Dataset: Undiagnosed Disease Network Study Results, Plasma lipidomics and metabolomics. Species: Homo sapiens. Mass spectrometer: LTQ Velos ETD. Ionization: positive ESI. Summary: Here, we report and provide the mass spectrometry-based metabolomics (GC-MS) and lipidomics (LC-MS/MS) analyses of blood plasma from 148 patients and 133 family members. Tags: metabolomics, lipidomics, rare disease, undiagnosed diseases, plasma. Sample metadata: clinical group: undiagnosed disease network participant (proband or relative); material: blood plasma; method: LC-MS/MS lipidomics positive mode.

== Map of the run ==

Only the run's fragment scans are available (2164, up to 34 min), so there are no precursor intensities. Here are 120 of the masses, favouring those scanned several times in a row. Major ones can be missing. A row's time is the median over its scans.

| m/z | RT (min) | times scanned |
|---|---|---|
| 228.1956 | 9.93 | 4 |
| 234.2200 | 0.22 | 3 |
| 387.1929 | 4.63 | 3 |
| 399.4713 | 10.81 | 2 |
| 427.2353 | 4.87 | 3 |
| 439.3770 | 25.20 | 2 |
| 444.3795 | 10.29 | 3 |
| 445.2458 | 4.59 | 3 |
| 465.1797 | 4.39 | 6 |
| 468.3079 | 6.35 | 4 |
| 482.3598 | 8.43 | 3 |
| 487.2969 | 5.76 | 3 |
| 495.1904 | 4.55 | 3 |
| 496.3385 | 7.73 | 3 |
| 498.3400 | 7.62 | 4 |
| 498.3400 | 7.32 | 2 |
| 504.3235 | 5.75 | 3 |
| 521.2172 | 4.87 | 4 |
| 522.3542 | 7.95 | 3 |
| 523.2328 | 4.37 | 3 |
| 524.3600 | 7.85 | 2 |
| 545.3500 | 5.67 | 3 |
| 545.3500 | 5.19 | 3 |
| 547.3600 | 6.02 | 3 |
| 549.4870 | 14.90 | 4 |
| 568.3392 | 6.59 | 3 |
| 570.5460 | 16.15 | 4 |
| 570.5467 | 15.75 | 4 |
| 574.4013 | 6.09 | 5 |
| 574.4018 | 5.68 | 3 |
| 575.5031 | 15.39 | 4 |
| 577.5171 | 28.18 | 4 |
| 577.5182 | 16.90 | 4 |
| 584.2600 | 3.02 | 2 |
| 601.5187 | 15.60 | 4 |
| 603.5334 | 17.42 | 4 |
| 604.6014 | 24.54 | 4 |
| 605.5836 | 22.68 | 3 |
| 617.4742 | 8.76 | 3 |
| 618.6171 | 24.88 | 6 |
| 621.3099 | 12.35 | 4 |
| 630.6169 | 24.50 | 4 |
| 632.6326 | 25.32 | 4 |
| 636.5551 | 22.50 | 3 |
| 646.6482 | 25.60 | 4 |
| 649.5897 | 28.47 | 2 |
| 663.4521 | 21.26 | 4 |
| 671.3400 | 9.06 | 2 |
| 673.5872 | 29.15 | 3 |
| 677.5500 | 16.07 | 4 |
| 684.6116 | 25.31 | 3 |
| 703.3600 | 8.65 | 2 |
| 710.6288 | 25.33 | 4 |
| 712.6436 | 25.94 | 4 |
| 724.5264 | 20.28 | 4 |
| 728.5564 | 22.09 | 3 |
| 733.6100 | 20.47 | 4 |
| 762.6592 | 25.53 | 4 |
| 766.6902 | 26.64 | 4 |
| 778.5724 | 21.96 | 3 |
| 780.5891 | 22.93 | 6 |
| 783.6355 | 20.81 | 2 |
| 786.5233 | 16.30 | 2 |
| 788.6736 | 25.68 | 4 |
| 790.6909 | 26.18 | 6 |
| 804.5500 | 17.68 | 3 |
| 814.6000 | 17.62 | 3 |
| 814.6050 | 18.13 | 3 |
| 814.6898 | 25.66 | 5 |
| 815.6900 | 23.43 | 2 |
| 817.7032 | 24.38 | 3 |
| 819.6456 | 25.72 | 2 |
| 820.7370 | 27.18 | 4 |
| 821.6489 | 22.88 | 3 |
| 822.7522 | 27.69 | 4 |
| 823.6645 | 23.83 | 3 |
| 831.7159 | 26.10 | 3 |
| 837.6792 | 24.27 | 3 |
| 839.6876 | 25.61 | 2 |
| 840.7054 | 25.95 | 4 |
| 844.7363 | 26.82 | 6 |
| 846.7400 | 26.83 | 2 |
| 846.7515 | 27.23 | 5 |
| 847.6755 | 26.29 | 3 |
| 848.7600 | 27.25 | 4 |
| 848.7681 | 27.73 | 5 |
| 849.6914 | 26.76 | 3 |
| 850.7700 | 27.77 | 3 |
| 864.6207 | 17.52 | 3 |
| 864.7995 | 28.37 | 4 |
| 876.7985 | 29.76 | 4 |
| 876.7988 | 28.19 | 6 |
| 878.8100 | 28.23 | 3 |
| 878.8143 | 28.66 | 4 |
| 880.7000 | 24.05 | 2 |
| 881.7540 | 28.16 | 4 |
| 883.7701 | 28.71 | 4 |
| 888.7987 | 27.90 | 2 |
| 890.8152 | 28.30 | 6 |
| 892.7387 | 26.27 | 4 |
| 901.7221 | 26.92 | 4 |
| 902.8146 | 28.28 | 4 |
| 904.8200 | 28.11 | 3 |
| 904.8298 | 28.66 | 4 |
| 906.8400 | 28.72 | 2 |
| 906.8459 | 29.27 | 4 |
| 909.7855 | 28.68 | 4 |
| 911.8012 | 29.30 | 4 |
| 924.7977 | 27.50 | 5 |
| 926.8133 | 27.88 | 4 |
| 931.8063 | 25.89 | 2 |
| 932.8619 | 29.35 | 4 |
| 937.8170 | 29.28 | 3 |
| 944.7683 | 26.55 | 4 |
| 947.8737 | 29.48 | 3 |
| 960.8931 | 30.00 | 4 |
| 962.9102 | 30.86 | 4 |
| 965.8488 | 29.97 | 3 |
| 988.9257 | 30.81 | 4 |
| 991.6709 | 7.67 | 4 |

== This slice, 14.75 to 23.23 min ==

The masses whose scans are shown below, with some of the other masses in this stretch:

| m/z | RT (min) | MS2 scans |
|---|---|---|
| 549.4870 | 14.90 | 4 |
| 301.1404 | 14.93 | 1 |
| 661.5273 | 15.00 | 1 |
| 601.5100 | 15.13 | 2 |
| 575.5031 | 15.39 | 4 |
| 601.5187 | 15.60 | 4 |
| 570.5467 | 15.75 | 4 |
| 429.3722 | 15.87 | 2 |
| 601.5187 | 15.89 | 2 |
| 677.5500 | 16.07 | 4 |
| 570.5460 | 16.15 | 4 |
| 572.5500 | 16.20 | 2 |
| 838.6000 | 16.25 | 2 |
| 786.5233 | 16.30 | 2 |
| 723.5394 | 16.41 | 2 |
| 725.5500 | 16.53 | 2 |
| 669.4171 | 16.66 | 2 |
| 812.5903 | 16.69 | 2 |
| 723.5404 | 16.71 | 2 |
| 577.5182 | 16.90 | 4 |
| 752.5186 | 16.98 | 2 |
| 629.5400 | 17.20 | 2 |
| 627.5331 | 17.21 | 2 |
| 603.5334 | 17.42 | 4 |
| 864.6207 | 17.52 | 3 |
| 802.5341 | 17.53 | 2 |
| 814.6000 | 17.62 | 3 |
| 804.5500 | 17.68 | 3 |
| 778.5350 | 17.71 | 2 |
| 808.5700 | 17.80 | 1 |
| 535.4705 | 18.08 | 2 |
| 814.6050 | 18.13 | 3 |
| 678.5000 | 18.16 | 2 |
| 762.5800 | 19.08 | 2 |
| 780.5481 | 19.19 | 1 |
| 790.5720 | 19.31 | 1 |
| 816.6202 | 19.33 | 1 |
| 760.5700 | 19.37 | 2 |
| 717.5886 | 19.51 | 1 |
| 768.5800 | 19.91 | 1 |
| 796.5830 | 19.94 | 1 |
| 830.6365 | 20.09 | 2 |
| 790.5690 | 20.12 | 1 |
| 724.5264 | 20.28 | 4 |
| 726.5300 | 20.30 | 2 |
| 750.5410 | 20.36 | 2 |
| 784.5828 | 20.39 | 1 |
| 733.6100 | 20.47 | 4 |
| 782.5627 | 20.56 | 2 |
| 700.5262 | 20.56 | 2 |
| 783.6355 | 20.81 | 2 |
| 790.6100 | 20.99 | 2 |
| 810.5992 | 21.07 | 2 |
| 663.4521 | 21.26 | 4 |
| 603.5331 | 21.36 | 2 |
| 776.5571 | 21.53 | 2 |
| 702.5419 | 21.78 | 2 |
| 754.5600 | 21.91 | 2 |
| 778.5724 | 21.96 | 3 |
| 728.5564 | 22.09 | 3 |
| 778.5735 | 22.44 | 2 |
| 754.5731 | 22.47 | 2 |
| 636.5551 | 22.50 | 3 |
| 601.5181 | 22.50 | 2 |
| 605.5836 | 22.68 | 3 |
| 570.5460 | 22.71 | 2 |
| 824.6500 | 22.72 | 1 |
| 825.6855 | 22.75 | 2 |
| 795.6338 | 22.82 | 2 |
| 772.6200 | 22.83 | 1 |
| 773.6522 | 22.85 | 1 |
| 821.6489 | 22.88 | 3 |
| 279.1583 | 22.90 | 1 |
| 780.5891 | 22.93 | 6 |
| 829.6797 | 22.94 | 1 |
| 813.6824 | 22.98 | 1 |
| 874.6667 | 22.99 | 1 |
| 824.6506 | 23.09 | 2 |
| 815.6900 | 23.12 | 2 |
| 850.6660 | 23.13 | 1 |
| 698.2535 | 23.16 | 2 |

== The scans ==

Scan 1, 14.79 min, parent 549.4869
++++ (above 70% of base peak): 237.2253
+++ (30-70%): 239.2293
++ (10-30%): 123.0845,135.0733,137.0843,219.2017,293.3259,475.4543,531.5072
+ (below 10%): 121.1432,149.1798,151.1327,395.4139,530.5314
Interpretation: Composition C35H65O4+; not identified further. This scan alone may not settle the call. Much of the strong signal is not assigned to this ion.

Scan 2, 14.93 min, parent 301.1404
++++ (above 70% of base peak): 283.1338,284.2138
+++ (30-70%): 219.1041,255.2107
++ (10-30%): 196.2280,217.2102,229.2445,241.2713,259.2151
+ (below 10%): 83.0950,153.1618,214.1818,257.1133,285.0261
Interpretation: Ion formula probably C16H22NaO4+. This scan alone may not settle the call. Much of the strong signal is not assigned to this ion.

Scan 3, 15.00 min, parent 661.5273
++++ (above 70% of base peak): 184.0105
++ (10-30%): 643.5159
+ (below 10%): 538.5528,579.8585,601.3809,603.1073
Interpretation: Ion formula probably C36H74N2O6P+. This scan alone may not settle the call.

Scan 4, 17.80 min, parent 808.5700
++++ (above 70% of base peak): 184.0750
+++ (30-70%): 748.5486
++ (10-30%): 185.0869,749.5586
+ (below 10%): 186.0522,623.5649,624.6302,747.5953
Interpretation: Ion formula probably C42H83NO11P+. (p = 0.56).
Assigned peaks: 748.5486 = C40H79NO9P+; 624.6302 = C40H82NO3+; 186.0522 = C4H13NO5P+; 184.0750 = C12H10NO+
Candidates for C42H82NO11P [M+H]+, with the chance of each: CCCCCCCCCCCCCCCC(=O)OCC(COP(=O)([O-])OCC[N+](C)(C)C)OC(=O)CCCCCCCC1OOC(CCCCCCCC)O1 (42%); something else (58%)

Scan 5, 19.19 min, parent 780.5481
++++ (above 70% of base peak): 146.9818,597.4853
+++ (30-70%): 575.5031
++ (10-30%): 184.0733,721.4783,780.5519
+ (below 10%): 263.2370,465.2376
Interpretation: Ion C42H80NNaO8P+, likely [M+Na]+ of C42H80NO8P; structure open. (p = 0.83). Class: Glycerophospholipids.
Assigned peaks: 780.5519 = C42H80NNaO8P+ precursor; 721.4783 = C39H71NaO8P+; 575.5031 = C37H67O4+; 465.2376 = C23H39NaO6P+; 146.9818 = C2H5NaO4P+

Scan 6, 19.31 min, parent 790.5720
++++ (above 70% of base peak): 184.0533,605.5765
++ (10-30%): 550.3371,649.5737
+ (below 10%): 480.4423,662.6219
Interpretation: Ion formula probably C46H81NO7P+. This scan alone may not settle the call.

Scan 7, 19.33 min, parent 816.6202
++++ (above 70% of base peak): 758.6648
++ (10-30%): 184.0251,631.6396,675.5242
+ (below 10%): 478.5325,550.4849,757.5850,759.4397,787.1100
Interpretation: Ion formula probably C44H87N3O8P+. This ion alone may not settle the call. Much of the strong signal is not assigned to this ion.

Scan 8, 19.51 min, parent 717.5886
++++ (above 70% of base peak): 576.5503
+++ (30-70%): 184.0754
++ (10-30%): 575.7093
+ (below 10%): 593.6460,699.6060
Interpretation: Ion C40H82N2O6P+, likely [M+H]+ of C40H81N2O6P; structure open. (p = 0.81).
Assigned peaks: 184.0754 = C12H10NO+

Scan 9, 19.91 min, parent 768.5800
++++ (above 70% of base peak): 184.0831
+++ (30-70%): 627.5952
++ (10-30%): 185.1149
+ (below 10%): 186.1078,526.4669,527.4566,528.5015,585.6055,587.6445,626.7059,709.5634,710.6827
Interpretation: Ion formula probably C44H81NO7P+. The selected precursor is its M+2 isotope peak.

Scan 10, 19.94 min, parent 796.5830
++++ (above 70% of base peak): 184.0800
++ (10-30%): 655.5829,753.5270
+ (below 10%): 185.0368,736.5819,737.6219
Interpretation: Ion formula probably C45H83NO8P+.

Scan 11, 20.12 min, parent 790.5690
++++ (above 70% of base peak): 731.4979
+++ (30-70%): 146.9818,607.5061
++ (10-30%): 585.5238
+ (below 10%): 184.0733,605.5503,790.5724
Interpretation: Ion C44H82NNaO7P+, likely [M+Na]+ of C44H82NO7P; structure open. (p = 0.75). Class: Glycerophospholipids.
Assigned peaks: 790.5724 = C44H82NNaO7P+ precursor; 731.4979 = C41H73NaO7P+; 605.5503 = C39H73O4+; 585.5238 = C39H69O3+; 146.9818 = C2H5NaO4P+

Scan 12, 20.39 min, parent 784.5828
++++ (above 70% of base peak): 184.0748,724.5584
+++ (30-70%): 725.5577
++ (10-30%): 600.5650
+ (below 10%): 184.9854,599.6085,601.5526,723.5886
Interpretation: Ion C44H83NO8P+, likely [M+H]+ of C44H82NO8P; structure open.

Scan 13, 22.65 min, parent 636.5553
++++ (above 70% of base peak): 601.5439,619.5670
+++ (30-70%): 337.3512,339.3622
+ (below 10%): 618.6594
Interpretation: Ion formula probably C39H74NO5+. Much of the strong signal is not assigned to this ion.

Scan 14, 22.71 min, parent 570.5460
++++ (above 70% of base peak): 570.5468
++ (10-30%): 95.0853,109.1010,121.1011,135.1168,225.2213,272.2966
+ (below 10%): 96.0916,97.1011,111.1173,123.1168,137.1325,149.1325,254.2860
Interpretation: Ion formula probably C35H72NO4+. This scan alone may not settle the call. (p = 0.76).
Assigned peaks: 570.5468 = C35H72NO4+ precursor; 225.2213 = C15H29O+; 149.1325 = C11H17+; 137.1325 = C10H17+; 135.1168 = C10H15+; 123.1168 = C9H15+; 121.1011 = C9H13+; 111.1173 = C8H15+; 109.1010 = C8H13+; 97.1011 = C7H13+; 95.0853 = C7H11+

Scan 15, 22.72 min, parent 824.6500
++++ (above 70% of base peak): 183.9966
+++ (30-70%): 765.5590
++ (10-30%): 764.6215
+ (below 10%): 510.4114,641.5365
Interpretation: Ion formula probably C48H91NO7P+. Much of the strong signal is not assigned to this ion.

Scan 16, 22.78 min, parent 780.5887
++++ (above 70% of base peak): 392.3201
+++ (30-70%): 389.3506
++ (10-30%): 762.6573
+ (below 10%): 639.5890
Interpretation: Tentatively the lipid PE O-40:5 (C45H82NO7P, [M+H]+). (p = 0.56)

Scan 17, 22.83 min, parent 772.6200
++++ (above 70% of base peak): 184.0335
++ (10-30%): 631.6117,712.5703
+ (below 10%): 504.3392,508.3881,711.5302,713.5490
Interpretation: Ion formula probably C44H87NO7P+. This scan alone may not settle the call. Much of the strong signal is not assigned to this ion.

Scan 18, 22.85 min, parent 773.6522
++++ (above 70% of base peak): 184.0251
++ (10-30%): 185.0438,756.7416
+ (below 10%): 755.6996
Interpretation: Likely the lipid SM 39:1;O2 (C44H89N2O6P, [M+H]+). This scan alone may not settle the call. (p = 0.73)

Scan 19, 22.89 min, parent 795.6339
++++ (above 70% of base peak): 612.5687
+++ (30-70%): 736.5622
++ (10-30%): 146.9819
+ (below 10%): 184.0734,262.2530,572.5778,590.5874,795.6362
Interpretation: Comes out with scan 18, and the two masses fit one molecule, C44H89N2O6P, as [M+H]+ there and [M+Na]+ here. So this ion is probably C44H89N2NaO6P+.
Assigned peaks: 795.6362 = C44H89N2NaO6P+ precursor; 736.5622 = C41H80NNaO6P+; 262.2530 = C18H32N+; 146.9819 = C2H5NaO4P+

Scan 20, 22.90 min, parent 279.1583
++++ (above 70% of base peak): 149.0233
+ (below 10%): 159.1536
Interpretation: Ion C16H23O4+, likely [M+H]+ of C16H22O4; structure open. (p = 0.85). Class: Benzene and substituted derivatives.
Assigned peaks: 149.0233 = C8H5O3+
Candidates for C16H22O4 [M+H]+, with the chance of each: Diisobutyl phthalate, CC(C)COC(=O)c1ccccc1C(=O)OCC(C)C (10%); Dibutyl phthalate, CCCCOC(=O)c1ccccc1C(=O)OCCCC (9%); Octyl hydrogen phthalate, CCCCCCCCOC(=O)c1ccccc1C(=O)O (7%); something else (74%)

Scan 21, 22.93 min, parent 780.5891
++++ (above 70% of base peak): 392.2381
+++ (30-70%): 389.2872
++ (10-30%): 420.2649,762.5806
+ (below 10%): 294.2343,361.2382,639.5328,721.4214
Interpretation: Ion formula probably C45H83NO7P+. This scan alone may not settle the call.

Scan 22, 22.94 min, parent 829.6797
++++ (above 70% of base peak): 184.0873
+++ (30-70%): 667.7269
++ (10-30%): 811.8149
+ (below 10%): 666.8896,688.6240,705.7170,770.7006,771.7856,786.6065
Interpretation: Ion formula probably C47H94N2O7P+. This scan alone may not settle the call. (p = 0.65).
Assigned peaks: 184.0873 = C13H12O+•

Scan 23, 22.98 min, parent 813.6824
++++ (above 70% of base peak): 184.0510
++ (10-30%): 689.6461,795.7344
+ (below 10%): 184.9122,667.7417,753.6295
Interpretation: Tentatively the lipid SM 42:2;O2 (C47H93N2O6P, [M+H]+). (p = 0.61).
Assigned peaks: 184.0510 = C12H8O2+•

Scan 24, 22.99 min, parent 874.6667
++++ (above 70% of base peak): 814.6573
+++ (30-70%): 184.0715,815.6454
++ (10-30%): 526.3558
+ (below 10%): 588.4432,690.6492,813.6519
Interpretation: Ion formula probably C52H93NO7P+. This scan alone may not settle the call.

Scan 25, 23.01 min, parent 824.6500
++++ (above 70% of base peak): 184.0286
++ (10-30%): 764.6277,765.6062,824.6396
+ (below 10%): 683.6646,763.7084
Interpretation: Ion formula probably C48H91NO7P+. (p = 0.86). Class: Glycerophospholipids. This scan alone may not settle the call.
Assigned peaks: 184.0286 = C8H9O3P+•

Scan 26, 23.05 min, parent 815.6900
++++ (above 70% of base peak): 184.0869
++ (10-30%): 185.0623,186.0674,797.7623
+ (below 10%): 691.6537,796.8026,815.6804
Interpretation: Ion formula probably C47H94N2O6P+. The selected precursor is its M+2 isotope peak.

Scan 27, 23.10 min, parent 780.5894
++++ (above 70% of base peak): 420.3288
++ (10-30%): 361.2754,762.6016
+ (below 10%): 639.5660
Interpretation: Composition C45H83NO7P+; not identified further.

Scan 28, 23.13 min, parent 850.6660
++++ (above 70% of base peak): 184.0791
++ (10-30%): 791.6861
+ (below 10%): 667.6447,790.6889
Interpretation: Ion formula probably C50H93NO7P+. This scan alone may not settle the call. Much of the strong signal is not assigned to this ion.

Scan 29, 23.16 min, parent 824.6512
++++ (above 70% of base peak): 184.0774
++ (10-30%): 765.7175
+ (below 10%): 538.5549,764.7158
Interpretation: Ion formula probably C48H91NO7P+.

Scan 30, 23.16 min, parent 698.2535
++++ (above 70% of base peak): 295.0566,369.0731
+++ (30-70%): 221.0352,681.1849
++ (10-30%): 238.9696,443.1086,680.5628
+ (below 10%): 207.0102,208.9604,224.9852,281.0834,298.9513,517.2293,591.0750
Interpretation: Reads as siloxane background ion. This scan alone may not settle the call. (p = 0.93)

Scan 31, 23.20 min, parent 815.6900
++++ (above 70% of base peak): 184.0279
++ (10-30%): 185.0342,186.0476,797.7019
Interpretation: Tentatively the lipid SM 42:2;O2 (C47H93N2O6P, [M+H]+). The selected precursor is its M+2 isotope peak. (p = 0.54)

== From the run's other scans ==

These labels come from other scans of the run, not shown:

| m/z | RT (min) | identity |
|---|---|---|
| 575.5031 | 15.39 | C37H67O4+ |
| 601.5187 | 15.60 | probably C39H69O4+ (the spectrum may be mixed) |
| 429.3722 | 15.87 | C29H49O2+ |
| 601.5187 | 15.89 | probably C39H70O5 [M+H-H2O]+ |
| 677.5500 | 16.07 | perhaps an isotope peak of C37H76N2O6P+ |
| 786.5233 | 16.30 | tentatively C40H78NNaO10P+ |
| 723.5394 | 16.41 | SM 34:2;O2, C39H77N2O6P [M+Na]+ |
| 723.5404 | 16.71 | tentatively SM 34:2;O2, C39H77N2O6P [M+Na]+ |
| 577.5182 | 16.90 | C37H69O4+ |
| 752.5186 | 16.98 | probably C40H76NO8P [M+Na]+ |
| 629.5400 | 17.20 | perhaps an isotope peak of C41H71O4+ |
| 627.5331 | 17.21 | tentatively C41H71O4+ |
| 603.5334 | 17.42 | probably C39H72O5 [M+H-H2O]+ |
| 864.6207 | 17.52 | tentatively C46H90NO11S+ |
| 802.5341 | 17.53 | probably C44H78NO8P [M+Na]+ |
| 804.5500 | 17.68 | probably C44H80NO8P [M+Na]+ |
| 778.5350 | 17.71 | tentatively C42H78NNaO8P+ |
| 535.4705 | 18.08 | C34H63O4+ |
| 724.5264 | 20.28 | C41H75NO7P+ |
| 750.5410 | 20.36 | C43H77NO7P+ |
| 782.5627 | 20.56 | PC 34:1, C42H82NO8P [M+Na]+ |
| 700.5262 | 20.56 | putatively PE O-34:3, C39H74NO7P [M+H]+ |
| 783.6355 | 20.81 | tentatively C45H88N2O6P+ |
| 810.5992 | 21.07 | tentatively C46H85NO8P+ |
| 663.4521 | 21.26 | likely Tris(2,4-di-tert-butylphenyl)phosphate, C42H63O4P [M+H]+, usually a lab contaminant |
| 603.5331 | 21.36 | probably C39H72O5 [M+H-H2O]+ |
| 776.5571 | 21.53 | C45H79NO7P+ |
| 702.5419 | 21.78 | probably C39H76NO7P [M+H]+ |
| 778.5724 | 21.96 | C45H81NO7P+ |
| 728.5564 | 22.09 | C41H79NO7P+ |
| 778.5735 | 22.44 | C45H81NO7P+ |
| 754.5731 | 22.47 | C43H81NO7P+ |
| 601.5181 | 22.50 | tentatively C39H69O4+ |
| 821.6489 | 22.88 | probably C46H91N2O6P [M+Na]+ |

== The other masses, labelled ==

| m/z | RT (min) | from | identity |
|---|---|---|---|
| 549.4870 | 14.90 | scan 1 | probably C35H65O4+ (the spectrum may be mixed) |
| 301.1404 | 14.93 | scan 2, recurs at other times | tentatively C16H22NaO4+ (the spectrum may be mixed) (perhaps background, or a peak's tail) |
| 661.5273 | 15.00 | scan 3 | tentatively C36H74N2O6P+ |
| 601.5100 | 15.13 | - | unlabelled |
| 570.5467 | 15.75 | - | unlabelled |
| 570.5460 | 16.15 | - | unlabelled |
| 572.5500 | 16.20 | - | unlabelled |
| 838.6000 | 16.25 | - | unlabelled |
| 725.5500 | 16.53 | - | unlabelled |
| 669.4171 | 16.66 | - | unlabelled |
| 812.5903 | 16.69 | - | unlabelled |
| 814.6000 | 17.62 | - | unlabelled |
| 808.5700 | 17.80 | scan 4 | tentatively C42H83NO11P+ |
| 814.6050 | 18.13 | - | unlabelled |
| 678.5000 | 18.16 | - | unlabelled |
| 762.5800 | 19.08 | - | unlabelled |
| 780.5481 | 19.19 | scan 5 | probably C42H80NO8P [M+Na]+ |
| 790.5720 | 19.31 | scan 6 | tentatively C46H81NO7P+ |
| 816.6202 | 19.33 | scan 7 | tentatively C44H87N3O8P+ (the spectrum may be mixed) |
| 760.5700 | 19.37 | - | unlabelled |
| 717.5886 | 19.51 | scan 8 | probably C40H81N2O6P [M+H]+ |
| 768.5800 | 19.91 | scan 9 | perhaps an isotope peak of C44H81NO7P+ |
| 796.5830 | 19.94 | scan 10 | tentatively C45H83NO8P+ |
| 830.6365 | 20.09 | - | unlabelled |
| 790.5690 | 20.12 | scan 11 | probably C44H82NO7P [M+Na]+ |
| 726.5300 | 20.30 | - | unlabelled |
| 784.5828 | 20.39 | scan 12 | probably C44H82NO8P [M+H]+ |
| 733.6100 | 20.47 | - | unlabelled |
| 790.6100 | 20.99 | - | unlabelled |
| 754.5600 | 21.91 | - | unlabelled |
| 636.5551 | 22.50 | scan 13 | tentatively C39H74NO5+ (the spectrum may be mixed) |
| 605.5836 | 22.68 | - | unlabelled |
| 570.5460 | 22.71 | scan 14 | tentatively C35H72NO4+ |
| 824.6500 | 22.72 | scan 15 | tentatively C48H91NO7P+ (the spectrum may be mixed) |
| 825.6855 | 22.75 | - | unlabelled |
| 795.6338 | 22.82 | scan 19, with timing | probably [M+Na]+ of the molecule that gives 773.6522 (likely SM 39:1;O2) |
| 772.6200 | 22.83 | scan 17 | tentatively C44H87NO7P+ (the spectrum may be mixed) |
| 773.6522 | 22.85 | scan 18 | likely SM 39:1;O2, C44H89N2O6P [M+H]+ |
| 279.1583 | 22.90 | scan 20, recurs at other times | probably C16H22O4 [M+H]+ (perhaps background, or a peak's tail) |
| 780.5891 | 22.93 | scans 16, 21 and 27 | tentatively PE O-40:5, C45H82NO7P [M+H]+ |
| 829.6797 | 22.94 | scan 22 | tentatively C47H94N2O7P+ |
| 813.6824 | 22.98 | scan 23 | tentatively SM 42:2;O2, C47H93N2O6P [M+H]+ |
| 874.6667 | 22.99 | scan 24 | tentatively C52H93NO7P+ |
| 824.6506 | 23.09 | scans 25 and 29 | tentatively C48H91NO7P+ |
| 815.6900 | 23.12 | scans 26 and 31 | perhaps an isotope peak of C47H94N2O6P+ |
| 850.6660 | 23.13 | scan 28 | tentatively C50H93NO7P+ (the spectrum may be mixed) |
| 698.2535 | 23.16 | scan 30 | probably a siloxane background ion |

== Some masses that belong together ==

- At 22.85 min, 2 masses probably come from one molecule, likely SM 39:1;O2 (C44H89N2O6P): 773.6522 [M+H]+ and 795.6338 [M+Na]+.